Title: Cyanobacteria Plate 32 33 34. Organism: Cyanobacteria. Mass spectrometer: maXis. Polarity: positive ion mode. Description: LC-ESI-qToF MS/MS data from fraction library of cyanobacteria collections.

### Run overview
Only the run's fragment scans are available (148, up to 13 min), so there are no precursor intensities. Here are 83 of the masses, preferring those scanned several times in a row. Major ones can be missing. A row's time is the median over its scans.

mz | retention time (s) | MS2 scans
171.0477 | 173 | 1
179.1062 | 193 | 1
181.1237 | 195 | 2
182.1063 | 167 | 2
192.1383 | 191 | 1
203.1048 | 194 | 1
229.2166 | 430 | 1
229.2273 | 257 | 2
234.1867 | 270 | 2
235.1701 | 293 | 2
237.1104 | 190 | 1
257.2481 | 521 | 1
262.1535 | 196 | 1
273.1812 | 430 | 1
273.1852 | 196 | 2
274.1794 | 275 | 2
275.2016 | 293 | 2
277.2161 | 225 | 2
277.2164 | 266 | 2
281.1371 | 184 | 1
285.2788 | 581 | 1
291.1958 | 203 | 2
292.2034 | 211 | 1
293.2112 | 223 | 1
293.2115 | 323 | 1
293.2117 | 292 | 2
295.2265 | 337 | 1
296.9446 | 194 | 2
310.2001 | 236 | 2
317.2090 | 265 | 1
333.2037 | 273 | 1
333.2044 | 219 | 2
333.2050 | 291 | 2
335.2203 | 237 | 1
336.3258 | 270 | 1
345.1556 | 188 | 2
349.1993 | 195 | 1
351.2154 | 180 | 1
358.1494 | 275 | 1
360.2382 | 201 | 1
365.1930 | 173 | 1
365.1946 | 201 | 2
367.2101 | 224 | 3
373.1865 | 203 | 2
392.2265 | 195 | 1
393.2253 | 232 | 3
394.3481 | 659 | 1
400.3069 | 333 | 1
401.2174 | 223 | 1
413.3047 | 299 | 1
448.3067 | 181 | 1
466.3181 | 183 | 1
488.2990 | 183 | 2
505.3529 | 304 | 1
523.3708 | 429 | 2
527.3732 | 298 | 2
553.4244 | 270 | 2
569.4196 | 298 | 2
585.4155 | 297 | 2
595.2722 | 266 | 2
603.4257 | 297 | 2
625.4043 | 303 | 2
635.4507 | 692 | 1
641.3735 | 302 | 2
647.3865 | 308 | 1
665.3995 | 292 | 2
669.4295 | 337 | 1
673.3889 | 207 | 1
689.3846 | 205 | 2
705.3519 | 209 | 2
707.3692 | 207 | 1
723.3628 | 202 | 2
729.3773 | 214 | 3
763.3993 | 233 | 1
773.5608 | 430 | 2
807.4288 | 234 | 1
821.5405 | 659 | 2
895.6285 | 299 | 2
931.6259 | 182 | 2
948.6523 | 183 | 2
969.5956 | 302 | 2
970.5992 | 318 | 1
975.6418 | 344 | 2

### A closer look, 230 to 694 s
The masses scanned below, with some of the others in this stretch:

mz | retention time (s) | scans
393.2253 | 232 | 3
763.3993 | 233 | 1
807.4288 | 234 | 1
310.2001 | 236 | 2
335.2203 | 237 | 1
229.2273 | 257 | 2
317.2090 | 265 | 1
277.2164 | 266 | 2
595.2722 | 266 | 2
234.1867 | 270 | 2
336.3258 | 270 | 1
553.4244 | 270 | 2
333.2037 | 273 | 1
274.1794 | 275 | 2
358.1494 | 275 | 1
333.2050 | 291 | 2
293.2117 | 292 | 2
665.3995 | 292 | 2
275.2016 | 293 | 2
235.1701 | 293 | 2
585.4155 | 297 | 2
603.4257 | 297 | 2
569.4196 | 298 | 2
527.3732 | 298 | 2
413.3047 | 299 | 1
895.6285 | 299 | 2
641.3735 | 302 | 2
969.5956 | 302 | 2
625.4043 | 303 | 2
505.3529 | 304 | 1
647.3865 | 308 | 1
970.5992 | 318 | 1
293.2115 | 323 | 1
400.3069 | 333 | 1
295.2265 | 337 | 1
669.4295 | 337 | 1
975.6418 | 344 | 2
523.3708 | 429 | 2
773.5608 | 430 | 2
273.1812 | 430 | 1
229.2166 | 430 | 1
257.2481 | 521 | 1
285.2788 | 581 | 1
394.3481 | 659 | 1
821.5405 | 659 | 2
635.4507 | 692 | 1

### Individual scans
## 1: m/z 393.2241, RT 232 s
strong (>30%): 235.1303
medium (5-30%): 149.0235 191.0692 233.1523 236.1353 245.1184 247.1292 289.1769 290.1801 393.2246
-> Likely formula C20H34O6 ([M+Na]+, ion C20H34NaO6+). (p = 0.73).
Annotated peaks: m/z 393.2246 C20H34NaO6+ precursor; m/z 289.1769 C16H26NaO3+; m/z 247.1292 C13H20NaO3+; m/z 235.1303 C12H20NaO3+; m/z 191.0692 C11H11O3+; m/z 149.0235 C8H5O3+

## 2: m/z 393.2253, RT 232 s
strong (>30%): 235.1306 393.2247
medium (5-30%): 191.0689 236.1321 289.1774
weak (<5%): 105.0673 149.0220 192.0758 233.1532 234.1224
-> Likely formula C20H34O6 ([M+Na]+, ion C20H34NaO6+). (p = 0.74).
Annotated peaks: m/z 393.2247 C20H34NaO6+ precursor; m/z 289.1774 C16H26NaO3+; m/z 235.1306 C12H20NaO3+

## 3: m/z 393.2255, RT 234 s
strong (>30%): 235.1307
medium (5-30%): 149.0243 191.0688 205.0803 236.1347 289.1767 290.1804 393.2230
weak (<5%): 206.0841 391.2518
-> Likely formula C20H34O6 ([M+Na]+, ion C20H34NaO6+). (p = 0.74).
Annotated peaks: m/z 393.2230 C20H34NaO6+ precursor; m/z 289.1767 C16H26NaO3+; m/z 235.1307 C12H20NaO3+; m/z 191.0688 C9H12NaO3+; m/z 149.0243 C8H5O3+

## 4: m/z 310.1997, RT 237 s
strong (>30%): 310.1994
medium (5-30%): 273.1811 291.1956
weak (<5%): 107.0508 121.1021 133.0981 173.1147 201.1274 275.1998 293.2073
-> Ion formula probably C15H29NNaO4+. This ion alone may not settle the call.

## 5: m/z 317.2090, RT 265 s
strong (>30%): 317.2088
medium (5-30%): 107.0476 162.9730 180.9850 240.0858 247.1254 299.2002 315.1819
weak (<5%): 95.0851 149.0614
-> Ion formula probably C18H30NaO3+. This scan alone may not settle the call.

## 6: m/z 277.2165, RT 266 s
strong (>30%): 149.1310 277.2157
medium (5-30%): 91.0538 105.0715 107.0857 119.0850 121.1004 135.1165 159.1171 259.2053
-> Ion formula C18H29O2+; adduct and structure open. (p = 1.00).
Annotated peaks: m/z 277.2157 C18H29O2+ precursor; m/z 259.2053 C18H27O+ (H2O lost); m/z 159.1171 C12H15+; m/z 135.1165 C10H15+; m/z 121.1004 C9H13+; m/z 119.0850 C9H11+; m/z 107.0857 C8H11+; m/z 91.0538 C7H7+

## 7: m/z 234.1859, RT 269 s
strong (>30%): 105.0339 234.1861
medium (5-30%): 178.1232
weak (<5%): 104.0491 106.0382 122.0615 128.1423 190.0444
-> Tentatively N,N-dibutylbenzamide, CCCCN(CCCC)C(=O)c1ccccc1 (C15H23NO, [M+H]+). (p = 0.51). Likely class: Benzene and substituted derivatives.
Structure candidates for C15H23NO [M+H]+, most likely first: N,N-dibutylbenzamide, CCCCN(CCCC)C(=O)c1ccccc1 0.51; other 0.49
Annotated peaks: m/z 234.1861 C15H24NO+ precursor; m/z 178.1232 C11H16NO+ (C4H8 lost); m/z 105.0339 C7H5O+; m/z 104.0491 C7H6N+

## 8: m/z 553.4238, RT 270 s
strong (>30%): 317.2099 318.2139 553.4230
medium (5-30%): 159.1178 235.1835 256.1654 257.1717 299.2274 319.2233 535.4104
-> Fragments with one fitting formula: 159.1178 C12H15+.

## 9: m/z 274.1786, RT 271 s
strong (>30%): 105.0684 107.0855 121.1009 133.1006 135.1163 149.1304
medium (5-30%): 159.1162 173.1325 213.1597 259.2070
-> Ion formula probably C17H24NO2+. This scan alone may not settle the call. (p = 0.72).
Annotated peaks: m/z 173.1325 C13H17+; m/z 159.1162 C12H15+; m/z 135.1163 C10H15+; m/z 133.1006 C10H13+; m/z 121.1009 C9H13+; m/z 107.0855 C8H11+

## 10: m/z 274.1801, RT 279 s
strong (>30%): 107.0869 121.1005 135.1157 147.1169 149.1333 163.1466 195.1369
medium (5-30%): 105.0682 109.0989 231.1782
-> Ion formula probably C17H24NO2+. (p = 0.82).
Annotated peaks: m/z 195.1369 C12H19O2+ (C5H5N lost); m/z 149.1333 C11H17+; m/z 147.1169 C11H15+; m/z 135.1157 C10H15+; m/z 121.1005 C9H13+

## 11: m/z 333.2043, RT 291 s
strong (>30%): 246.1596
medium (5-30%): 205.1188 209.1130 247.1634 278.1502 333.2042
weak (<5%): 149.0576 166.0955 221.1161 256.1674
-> Ion formula probably C18H30NaO4+. This scan alone may not settle the call. (p = 0.84).
Annotated peaks: m/z 333.2042 C18H30NaO4+ precursor; m/z 205.1188 C11H18NaO2+

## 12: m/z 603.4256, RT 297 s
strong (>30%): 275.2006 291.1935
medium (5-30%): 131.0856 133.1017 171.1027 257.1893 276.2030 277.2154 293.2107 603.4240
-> Ion formula probably C36H59O7+. This ion alone may not settle the call. (p = 0.84).
Annotated peaks: m/z 603.4240 C36H59O7+ precursor; m/z 293.2107 C18H29O3+; m/z 291.1935 C18H27O3+; m/z 277.2154 C18H29O2+; m/z 275.2006 C18H27O2+; m/z 257.1893 C18H25O+; m/z 133.1017 C10H13+; m/z 131.0856 C10H11+

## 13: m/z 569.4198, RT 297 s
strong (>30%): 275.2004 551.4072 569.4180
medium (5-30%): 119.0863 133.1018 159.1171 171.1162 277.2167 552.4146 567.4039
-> Likely formula C36H56O5 ([M+H]+, ion C36H57O5+). (p = 0.75).
Annotated peaks: m/z 569.4180 C36H57O5+ precursor; m/z 552.4146 C36H56O4+•; m/z 551.4072 C36H55O4+ (H2O lost); m/z 277.2167 C18H29O2+; m/z 275.2004 C18H27O2+; m/z 171.1162 C13H15+; m/z 159.1171 C12H15+; m/z 133.1018 C10H13+; m/z 119.0863 C9H11+

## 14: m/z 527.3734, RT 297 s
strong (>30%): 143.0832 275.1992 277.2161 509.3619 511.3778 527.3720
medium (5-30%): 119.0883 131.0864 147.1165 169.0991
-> Ion formula C33H51O5+; adduct and structure open. This scan alone may not settle the call. (p = 0.92).
Annotated peaks: m/z 527.3720 C33H51O5+ precursor; m/z 509.3619 C33H49O4+ (H2O lost); m/z 277.2161 C18H29O2+; m/z 275.1992 C18H27O2+; m/z 147.1165 C11H15+; m/z 131.0864 C10H11+

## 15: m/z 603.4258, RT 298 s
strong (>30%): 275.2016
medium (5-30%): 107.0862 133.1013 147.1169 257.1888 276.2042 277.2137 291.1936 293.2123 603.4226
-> Ion formula probably C36H59O7+. This ion alone may not settle the call. (p = 0.83).
Annotated peaks: m/z 603.4226 C36H59O7+ precursor; m/z 293.2123 C18H29O3+; m/z 291.1936 C18H27O3+; m/z 275.2016 C18H27O2+; m/z 257.1888 C18H25O+; m/z 147.1169 C11H15+; m/z 133.1013 C10H13+; m/z 107.0862 C8H11+

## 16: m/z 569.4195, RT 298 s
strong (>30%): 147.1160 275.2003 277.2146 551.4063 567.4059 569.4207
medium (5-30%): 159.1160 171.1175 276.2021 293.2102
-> Ion formula probably C36H57O5+. (p = 0.81).
Annotated peaks: m/z 569.4207 C36H57O5+ precursor; m/z 551.4063 C36H55O4+ (H2O lost); m/z 293.2102 C18H29O3+; m/z 277.2146 C18H29O2+; m/z 275.2003 C18H27O2+; m/z 171.1175 C13H15+; m/z 159.1160 C12H15+; m/z 147.1160 C11H15+

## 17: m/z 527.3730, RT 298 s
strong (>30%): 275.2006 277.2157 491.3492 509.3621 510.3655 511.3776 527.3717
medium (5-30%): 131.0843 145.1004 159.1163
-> Ion formula C33H51O5+; adduct and structure open. This scan alone may not settle the call. (p = 0.90).
Annotated peaks: m/z 527.3717 C33H51O5+ precursor; m/z 509.3621 C33H49O4+ (H2O lost); m/z 491.3492 C33H47O3+ (2 H2O lost); m/z 277.2157 C18H29O2+; m/z 275.2006 C18H27O2+; m/z 159.1163 C12H15+; m/z 145.1004 C11H13+

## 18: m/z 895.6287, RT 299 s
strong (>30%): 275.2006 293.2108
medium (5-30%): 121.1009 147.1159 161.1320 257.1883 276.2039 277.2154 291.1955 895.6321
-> Fragments with one fitting formula: 161.1320 C12H17+, 121.1009 C9H13+.

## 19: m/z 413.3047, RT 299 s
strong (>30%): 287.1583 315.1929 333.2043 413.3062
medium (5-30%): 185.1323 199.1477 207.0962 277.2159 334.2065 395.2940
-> Ion formula probably C27H41O3+. Much of the strong signal is not assigned to this ion.

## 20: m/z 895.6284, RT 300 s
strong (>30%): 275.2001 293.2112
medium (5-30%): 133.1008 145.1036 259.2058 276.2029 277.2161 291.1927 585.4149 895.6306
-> Fragments with one fitting formula: 133.1008 C10H13+.

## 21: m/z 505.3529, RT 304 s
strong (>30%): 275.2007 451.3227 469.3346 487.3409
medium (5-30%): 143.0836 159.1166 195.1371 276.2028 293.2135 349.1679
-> Ion formula C30H49O6+; adduct and structure open. (p = 0.98).
Annotated peaks: m/z 487.3409 C30H47O5+ (H2O lost); m/z 451.3227 C30H43O3+ (3 H2O lost); m/z 275.2007 C18H27O2+; m/z 195.1371 C12H19O2+; m/z 159.1166 C12H15+

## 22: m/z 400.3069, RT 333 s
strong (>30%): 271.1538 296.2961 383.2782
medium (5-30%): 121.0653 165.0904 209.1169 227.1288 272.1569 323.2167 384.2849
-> Ion formula C22H42NO5+; adduct and structure open. (p = 1.00). Likely class: Benzene and substituted derivatives.
Annotated peaks: m/z 383.2782 C22H39O5+ (NH3 lost); m/z 296.2961 C19H38NO+; m/z 271.1538 C14H23O5+; m/z 227.1288 C12H19O4+; m/z 209.1169 C12H17O3+; m/z 165.0904 C10H13O2+; m/z 121.0653 C8H9O+

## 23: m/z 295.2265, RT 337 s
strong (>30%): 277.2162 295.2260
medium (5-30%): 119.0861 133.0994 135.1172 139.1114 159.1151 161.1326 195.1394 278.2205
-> Ion formula C18H31O3+; adduct and structure open. (p = 1.00).
Annotated peaks: m/z 295.2260 C18H31O3+ precursor; m/z 277.2162 C18H29O2+ (H2O lost); m/z 161.1326 C12H17+; m/z 139.1114 C9H15O+; m/z 135.1172 C10H15+; m/z 119.0861 C9H11+

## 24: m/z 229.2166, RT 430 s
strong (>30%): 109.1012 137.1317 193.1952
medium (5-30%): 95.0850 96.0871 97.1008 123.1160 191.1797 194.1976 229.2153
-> Likely formula C14H28O2 ([M+H]+, ion C14H29O2+). (p = 0.97).
Annotated peaks: m/z 229.2153 C14H29O2+ precursor; m/z 193.1952 C14H25+ (2 H2O lost); m/z 123.1160 C9H15+; m/z 109.1012 C8H13+; m/z 97.1008 C7H13+; m/z 95.0850 C7H11+

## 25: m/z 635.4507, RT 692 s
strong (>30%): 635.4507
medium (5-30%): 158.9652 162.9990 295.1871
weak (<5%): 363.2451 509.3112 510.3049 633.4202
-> Ion formula C35H64NaO8+; adduct and structure open. This scan alone may not settle the call.

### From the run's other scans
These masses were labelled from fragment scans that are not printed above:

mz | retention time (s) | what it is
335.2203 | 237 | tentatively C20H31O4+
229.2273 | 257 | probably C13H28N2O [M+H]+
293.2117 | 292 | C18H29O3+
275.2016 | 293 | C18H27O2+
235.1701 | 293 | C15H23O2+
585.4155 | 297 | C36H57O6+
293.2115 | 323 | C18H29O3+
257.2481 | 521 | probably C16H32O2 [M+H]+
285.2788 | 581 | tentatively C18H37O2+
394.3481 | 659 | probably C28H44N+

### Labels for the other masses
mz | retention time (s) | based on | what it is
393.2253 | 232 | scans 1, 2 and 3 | probably C20H34O6 [M+Na]+
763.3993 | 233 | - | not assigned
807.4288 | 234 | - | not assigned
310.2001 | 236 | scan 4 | tentatively C15H29NNaO4+
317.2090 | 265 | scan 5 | tentatively C18H30NaO3+
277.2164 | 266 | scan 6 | C18H29O2+
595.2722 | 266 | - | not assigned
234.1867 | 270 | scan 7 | tentatively N,N-dibutylbenzamide, C15H23NO [M+H]+, usually a lab contaminant
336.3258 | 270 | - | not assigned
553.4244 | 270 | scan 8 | not assigned
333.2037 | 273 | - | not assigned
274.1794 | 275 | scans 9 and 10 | tentatively C17H24NO2+
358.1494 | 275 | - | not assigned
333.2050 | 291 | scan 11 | tentatively C18H30NaO4+
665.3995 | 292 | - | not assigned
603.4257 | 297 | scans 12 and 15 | tentatively C36H59O7+
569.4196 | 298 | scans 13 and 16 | probably C36H56O5 [M+H]+
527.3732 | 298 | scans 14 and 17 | probably C33H51O5+
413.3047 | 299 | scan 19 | tentatively C27H41O3+ (the spectrum may be mixed)
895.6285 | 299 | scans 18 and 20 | not assigned
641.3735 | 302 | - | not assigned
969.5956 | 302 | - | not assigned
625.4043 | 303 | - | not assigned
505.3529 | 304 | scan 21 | C30H49O6+
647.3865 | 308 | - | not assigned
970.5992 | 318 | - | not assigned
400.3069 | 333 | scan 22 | C22H42NO5+
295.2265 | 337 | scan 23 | C18H31O3+
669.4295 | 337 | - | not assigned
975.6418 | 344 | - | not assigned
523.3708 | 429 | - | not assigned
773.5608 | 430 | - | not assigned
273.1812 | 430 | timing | probably [M+2Na-H]+ of the molecule that gives 229.2166 (C14H28O2)
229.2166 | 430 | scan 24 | probably C14H28O2 [M+H]+
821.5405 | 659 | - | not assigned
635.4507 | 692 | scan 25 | probably C35H64NaO8+

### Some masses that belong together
- At 430 s, 2 masses probably come from one molecule, C14H28O2: 229.2166 [M+H]+ and 273.1812 [M+2Na-H]+.